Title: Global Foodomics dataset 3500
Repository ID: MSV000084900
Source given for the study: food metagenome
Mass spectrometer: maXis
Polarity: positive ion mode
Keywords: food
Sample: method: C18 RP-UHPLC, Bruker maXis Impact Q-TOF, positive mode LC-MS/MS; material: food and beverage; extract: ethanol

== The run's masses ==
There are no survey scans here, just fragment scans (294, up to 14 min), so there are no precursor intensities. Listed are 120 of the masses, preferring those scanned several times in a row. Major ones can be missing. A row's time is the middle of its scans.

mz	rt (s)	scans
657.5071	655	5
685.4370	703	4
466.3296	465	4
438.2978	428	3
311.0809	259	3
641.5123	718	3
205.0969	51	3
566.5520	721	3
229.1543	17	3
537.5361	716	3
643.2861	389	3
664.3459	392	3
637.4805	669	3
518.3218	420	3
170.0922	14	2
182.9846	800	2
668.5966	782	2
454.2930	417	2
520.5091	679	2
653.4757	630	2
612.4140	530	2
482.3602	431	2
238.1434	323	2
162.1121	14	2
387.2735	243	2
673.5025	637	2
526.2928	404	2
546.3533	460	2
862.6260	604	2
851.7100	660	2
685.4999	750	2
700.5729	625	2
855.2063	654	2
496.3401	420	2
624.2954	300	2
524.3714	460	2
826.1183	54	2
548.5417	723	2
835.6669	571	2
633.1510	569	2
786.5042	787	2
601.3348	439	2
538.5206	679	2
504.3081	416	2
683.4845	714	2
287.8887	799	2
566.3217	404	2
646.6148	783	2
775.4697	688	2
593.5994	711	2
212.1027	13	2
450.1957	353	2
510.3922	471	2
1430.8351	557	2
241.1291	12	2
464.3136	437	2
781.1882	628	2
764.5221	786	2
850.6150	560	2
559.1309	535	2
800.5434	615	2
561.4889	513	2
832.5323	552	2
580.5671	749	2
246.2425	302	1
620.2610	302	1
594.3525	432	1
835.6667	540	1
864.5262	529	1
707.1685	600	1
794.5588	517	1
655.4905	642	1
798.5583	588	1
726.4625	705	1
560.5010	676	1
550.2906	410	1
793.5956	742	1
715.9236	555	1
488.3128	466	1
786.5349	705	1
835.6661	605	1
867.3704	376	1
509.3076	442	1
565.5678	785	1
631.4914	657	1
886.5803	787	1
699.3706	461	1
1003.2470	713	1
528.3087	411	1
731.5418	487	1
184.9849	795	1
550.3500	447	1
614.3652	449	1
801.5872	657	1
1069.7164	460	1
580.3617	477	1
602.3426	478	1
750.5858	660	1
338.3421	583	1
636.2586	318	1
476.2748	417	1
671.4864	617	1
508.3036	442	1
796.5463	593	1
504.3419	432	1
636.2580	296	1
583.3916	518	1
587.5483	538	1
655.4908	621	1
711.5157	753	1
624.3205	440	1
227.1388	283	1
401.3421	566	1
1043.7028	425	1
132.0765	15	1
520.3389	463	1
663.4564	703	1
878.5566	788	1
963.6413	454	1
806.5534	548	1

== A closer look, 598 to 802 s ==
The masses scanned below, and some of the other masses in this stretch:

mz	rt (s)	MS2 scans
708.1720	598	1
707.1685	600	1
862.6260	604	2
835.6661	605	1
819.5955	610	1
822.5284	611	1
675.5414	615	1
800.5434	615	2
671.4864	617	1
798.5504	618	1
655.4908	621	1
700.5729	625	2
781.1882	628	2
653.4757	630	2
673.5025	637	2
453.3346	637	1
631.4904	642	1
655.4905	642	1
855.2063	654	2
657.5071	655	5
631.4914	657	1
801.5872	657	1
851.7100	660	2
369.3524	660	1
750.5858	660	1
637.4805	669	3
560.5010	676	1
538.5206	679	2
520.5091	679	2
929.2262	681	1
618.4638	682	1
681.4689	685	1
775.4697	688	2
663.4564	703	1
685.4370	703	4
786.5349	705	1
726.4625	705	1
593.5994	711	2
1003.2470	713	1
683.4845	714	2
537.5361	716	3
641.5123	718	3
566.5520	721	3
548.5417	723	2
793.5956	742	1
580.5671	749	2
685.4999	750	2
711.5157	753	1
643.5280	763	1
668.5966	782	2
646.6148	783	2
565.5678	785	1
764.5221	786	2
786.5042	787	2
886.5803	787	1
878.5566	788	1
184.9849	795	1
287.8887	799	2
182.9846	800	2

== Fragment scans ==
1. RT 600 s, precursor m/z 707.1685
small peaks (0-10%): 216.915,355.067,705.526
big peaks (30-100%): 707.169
Likely siloxane background ion. This scan alone may not settle the call.

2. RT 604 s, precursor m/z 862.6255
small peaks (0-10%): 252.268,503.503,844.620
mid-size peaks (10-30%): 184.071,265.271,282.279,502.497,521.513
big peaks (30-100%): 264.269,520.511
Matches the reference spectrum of Hex2Cer 18:1;O2/16:0: C46H87NO13, ion [M+H]+.
Peaks: m/z 252.268 C17H34N+ | m/z 264.269 C18H34N+ | m/z 282.279 C18H36NO+ | m/z 502.497 C34H64NO+ | m/z 520.511 C34H66NO2+

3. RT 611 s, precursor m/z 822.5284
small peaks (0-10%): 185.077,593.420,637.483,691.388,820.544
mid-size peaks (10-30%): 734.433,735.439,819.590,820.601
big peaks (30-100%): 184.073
The ion is C45H77NO10P+.
Peaks: m/z 184.073 C5H15NO4P+

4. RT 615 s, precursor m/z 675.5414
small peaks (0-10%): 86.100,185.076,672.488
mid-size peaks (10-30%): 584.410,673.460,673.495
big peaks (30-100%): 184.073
[M+H]+ of SM 32:1;O2, C37H75N2O6P (rule-based lipid annotation). Only the total of carbons and double bonds is known.
Peaks: m/z 184.073 C5H15NO4P+

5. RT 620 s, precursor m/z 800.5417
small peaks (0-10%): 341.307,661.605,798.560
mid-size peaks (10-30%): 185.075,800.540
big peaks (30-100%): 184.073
Best ion formula, uncertain: C43H79NO10P+.
Peaks: m/z 184.073 C5H15NO4P+ | m/z 800.540 C43H79NO10P+ precursor

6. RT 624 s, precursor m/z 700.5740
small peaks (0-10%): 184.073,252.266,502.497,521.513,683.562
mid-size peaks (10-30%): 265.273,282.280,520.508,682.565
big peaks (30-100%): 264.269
The fragments point to hexosylceramide: HexCer 18:1;O2/16:0, C40H77NO8, [M+H]+.
Peaks: m/z 264.269 C18H34N+ | m/z 282.280 C18H36NO+ | m/z 502.497 C34H64NO+ (loss of C6H14O7) | m/z 520.508 C34H66NO2+ (loss of C6H12O6) | m/z 682.565 C40H76NO7+ (loss of H2O)

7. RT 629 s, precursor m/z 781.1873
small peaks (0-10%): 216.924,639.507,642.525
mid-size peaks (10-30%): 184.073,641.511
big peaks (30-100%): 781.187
Likely siloxane background ion. This scan alone may not settle the call.

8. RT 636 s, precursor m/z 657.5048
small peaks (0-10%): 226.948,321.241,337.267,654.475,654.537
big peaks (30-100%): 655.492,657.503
Best ion formula, uncertain: C39H70NaO6+.

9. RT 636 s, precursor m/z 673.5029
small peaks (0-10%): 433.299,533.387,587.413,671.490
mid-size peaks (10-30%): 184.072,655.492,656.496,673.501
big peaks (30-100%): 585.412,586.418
Best ion formula, uncertain: C39H70NaO7+.
Structure candidates for C39H70O7 [M+Na]+, most likely first: CCCCCCCCC1OC1CCCCCCCC(=O)OCCCOC(=O)CCCCCCCC1OC1CC1OC1CCCCC 0.08 | none of these 0.92
Peaks: m/z 585.412 C34H58NaO6+ (loss of C5H12O) | m/z 586.418 C34H59NaO6+• | m/z 655.492 C39H68NaO6+ (loss of H2O) | m/z 656.496 C39H69NaO6+• | m/z 673.501 C39H70NaO7+ precursor

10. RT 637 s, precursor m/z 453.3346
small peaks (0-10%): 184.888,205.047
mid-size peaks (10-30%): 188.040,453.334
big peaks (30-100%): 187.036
Best ion formula, uncertain: C28H46NaO3+.
Structure candidates for C28H46O3 [M+Na]+, most likely first: Cc1c(O)cc2c(c1C=O)OC(C)(CCCC(C)CCCC(C)CCCC(C)C)CC2 0.11 | Cc1cc(O)c(C=O)c2c1OC(C)(CCCC(C)CCCC(C)CCCC(C)C)CC2 0.10 | CC(=O)c1c(O)ccc2c1OC(C)(CCCC(C)CCCC(C)CCCC(C)C)CC2 0.06 | CC(=O)c1cc2c(cc1O)OC(C)(CCCC(C)CCCC(C)CCCC(C)C)CC2 0.04 | none of these 0.69
Peaks: m/z 187.036 C9H8NaO3+ | m/z 453.334 C28H46NaO3+ precursor

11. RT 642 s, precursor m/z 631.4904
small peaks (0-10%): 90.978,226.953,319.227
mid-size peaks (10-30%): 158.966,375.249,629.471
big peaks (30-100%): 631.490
Best ion formula, uncertain: C39H67O6+. This scan alone may not settle the call.

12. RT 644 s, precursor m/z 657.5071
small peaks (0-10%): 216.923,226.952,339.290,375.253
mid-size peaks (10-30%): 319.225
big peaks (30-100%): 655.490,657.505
The ion is C39H70NaO6+.

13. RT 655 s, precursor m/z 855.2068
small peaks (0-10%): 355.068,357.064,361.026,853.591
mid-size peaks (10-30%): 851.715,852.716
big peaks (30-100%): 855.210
Likely siloxane background ion. This scan alone may not settle the call.

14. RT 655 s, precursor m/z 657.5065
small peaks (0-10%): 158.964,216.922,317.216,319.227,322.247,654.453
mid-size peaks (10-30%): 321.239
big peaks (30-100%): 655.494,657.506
The ion is C39H70NaO6+. This scan alone may not settle the call.

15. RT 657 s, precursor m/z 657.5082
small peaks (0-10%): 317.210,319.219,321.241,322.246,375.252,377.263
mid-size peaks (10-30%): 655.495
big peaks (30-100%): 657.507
The ion is C39H70NaO6+. This scan alone may not settle the call.

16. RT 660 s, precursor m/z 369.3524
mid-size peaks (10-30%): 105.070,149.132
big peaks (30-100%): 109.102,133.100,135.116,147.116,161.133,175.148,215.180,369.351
The ion is C27H45+. Class: Steroids and steroid derivatives.
Peaks: m/z 105.070 C8H9+ | m/z 109.102 C8H13+ | m/z 133.100 C10H13+ | m/z 135.116 C10H15+ | m/z 147.116 C11H15+ | m/z 149.132 C11H17+ | m/z 161.133 C12H17+ | m/z 175.148 C13H19+ (loss of C14H26) | m/z 215.180 C16H23+ (loss of C11H22) | m/z 369.351 C27H45+ precursor

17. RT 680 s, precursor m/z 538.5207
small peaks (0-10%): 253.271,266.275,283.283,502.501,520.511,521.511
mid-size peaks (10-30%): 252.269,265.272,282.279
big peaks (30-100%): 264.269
The fragments point to ceramide: Cer 18:1;O2/16:0, C34H67NO3, [M+H]+.
Peaks: m/z 252.269 C17H34N+ | m/z 264.269 C18H34N+ | m/z 282.279 C18H36NO+

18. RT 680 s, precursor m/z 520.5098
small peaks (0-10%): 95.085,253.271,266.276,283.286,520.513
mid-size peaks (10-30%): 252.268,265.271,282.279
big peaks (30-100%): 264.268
Comes out with scan 17, and together they fit one molecule, C34H67NO3, as [M+H]+ there and [M+H-H2O]+ here. ceramide; Cer 18:1;O2/16:0; C34H67NO3; [M+H-H2O]+.
Peaks: m/z 252.268 C17H34N+ | m/z 264.268 C18H34N+ | m/z 282.279 C18H36NO+ | m/z 520.513 C34H66NO2+ precursor

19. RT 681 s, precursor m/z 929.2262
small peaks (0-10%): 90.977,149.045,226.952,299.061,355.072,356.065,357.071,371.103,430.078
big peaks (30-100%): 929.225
Likely siloxane background ion. This scan alone may not settle the call.

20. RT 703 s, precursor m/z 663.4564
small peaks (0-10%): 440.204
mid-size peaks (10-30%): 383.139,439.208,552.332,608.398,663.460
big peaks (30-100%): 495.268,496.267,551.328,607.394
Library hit: Tris(2,4-di-tert-butylphenyl)phosphate; C42H63O4P; [M+H]+; CC(C)(C)c1ccc(OP(=O)(Oc2ccc(C(C)(C)C)cc2C(C)(C)C)Oc2ccc(C(C)(C)C)cc2C(C)(C)C)c(C(C)(C)C)c1. No standard was run, so an isomer is possible.
Peaks: m/z 383.139 C22H24O4P+ | m/z 495.268 C30H40O4P+ (loss of C12H24) | m/z 551.328 C34H48O4P+ (loss of C8H16) | m/z 607.394 C38H56O4P+ (loss of C4H8) | m/z 608.398 C38H57O4P+• | m/z 663.460 C42H64O4P+ precursor

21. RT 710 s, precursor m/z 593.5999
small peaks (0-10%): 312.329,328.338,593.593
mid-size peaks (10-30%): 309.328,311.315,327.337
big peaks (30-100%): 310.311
Likely CCCCCCCCCCCCCCCCCC(=O)NCCNC(=O)CCCCCCCCCCCCCCCCC or a close isomer (C38H76N2O2, [M+H]+). Class: Fatty Acyls.
Peaks: m/z 310.311 C20H40NO+ | m/z 327.337 C20H43N2O+ | m/z 593.593 C38H77N2O2+ precursor

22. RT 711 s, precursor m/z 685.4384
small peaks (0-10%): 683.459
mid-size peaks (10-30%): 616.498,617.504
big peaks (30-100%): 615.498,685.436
Elutes with scan 20, and the two masses fit one molecule, C42H63O4P, as [M+H]+ there and [M+Na]+ here. That would make the ion C42H63NaO4P+.

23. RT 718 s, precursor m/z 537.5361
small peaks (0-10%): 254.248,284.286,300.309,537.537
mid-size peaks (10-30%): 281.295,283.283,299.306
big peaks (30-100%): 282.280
[M+H]+ of C34H68N2O2; a weak lead is N-[2-(hexadecanoylamino)ethyl]hexadecanamide, CCCCCCCCCCCCCCCC(=O)NCCNC(=O)CCCCCCCCCCCCCCC or something close to it.
Peaks: m/z 281.295 C18H37N2+ | m/z 282.280 C18H36NO+ | m/z 299.306 C18H39N2O+ | m/z 537.537 C34H69N2O2+ precursor

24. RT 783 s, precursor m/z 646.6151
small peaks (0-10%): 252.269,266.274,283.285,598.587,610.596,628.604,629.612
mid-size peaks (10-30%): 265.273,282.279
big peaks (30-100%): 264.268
Level 3: Cer 18:1;O2/24:2 | C42H79NO3 | [M+H]+.
Peaks: m/z 252.269 C17H34N+ | m/z 264.268 C18H34N+ | m/z 282.279 C18H36NO+ | m/z 628.604 C42H78NO2+ (loss of H2O)

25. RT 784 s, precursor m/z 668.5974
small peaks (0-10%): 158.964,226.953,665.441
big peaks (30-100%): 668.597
Appears at about the same time as scan 24, and the two masses fit one molecule, C42H79NO3, as [M+H]+ there and [M+Na]+ here. That would make the ion C42H79NNaO3+.

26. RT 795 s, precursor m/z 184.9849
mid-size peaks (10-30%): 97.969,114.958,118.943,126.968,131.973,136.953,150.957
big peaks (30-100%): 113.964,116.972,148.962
Likely inorganic or metal-containing ion.

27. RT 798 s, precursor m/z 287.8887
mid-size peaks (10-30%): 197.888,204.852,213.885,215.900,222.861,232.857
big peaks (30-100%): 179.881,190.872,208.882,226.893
Likely inorganic or metal-containing ion.

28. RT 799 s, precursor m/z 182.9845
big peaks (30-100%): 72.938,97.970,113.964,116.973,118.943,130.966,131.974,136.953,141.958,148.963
Likely inorganic or metal-containing ion.

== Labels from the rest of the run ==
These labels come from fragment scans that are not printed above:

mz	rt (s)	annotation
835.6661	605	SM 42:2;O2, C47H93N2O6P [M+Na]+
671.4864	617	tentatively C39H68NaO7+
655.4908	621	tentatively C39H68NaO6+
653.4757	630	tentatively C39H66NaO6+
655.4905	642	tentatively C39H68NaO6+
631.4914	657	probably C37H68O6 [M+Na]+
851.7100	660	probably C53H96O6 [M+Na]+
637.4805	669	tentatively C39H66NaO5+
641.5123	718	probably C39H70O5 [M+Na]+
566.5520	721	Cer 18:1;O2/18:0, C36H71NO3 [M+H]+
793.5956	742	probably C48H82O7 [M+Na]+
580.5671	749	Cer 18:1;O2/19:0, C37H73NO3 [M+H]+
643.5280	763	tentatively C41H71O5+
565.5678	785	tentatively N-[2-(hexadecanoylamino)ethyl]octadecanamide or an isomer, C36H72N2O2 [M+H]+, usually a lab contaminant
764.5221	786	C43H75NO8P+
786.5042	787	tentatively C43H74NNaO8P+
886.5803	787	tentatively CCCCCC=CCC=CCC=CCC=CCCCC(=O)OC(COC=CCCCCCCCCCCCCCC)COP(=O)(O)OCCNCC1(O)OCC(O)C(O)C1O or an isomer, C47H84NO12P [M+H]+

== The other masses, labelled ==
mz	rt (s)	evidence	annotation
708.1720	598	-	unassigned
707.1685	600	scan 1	probably a siloxane background ion
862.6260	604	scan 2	putatively Hex2Cer 18:1;O2/16:0, C46H87NO13 [M+H]+
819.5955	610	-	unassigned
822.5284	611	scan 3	C45H77NO10P+
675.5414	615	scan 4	SM 32:1;O2, C37H75N2O6P [M+H]+
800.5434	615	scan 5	tentatively C43H79NO10P+
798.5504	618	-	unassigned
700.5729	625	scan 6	HexCer 18:1;O2/16:0, C40H77NO8 [M+H]+
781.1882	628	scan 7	probably a siloxane background ion
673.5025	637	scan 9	tentatively C39H70NaO7+
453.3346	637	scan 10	tentatively C28H46NaO3+
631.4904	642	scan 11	tentatively C39H67O6+
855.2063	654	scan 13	probably a siloxane background ion
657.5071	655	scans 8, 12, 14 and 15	tentatively C39H70NaO6+
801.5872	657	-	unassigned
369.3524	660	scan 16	C27H45+
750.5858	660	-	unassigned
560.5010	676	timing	probably [M+Na]+ of the molecule that gives 538.5206 (Cer 18:1;O2/16:0)
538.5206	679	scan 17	Cer 18:1;O2/16:0, C34H67NO3 [M+H]+
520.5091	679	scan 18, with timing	probably [M+H-H2O]+ of the molecule that gives 538.5206 (Cer 18:1;O2/16:0)
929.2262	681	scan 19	probably a siloxane background ion
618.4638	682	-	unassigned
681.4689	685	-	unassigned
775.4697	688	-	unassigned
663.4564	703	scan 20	putatively Tris(2,4-di-tert-butylphenyl)phosphate, C42H63O4P [M+H]+, usually a lab contaminant
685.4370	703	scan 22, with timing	probably [M+Na]+ of the molecule that gives 663.4564 (putatively Tris(2,4-di-tert-butylphenyl)phosphate), usually a lab contaminant
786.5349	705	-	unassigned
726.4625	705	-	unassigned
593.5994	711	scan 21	likely CCCCCCCCCCCCCCCCCC(=O)NCCNC(=O)CCCCCCCCCCCCCCCCC or an isomer, C38H76N2O2 [M+H]+, usually a lab contaminant
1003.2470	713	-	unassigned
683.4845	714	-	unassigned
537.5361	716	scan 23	tentatively N-[2-(hexadecanoylamino)ethyl]hexadecanamide or an isomer, C34H68N2O2 [M+H]+, usually a lab contaminant
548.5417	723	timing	probably [M+H-H2O]+ of the molecule that gives 566.5520 (Cer 18:1;O2/18:0)
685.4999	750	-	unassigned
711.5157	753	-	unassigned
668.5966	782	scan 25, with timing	probably [M+Na]+ of the molecule that gives 646.6148 (Cer 18:1;O2/24:2)
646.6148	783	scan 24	Cer 18:1;O2/24:2, C42H79NO3 [M+H]+
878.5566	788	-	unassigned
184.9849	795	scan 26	probably an inorganic or metal-containing ion
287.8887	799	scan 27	probably an inorganic or metal-containing ion
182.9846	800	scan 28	probably an inorganic or metal-containing ion

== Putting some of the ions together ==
- At 679 s, 3 masses probably come from one molecule, Cer 18:1;O2/16:0 (C34H67NO3): 538.5206 [M+H]+, 560.5010 [M+Na]+ and 520.5091 [M+H-H2O]+.
- At 703 s, 2 masses probably come from one molecule, putatively Tris(2,4-di-tert-butylphenyl)phosphate (C42H63O4P), usually a lab contaminant: 663.4564 [M+H]+ and 685.4370 [M+Na]+.
- At 721 s, 2 masses probably come from one molecule, Cer 18:1;O2/18:0 (C36H71NO3): 566.5520 [M+H]+ and 548.5417 [M+H-H2O]+.
- At 783 s, 2 masses probably come from one molecule, Cer 18:1;O2/24:2 (C42H79NO3): 646.6148 [M+H]+ and 668.5966 [M+Na]+.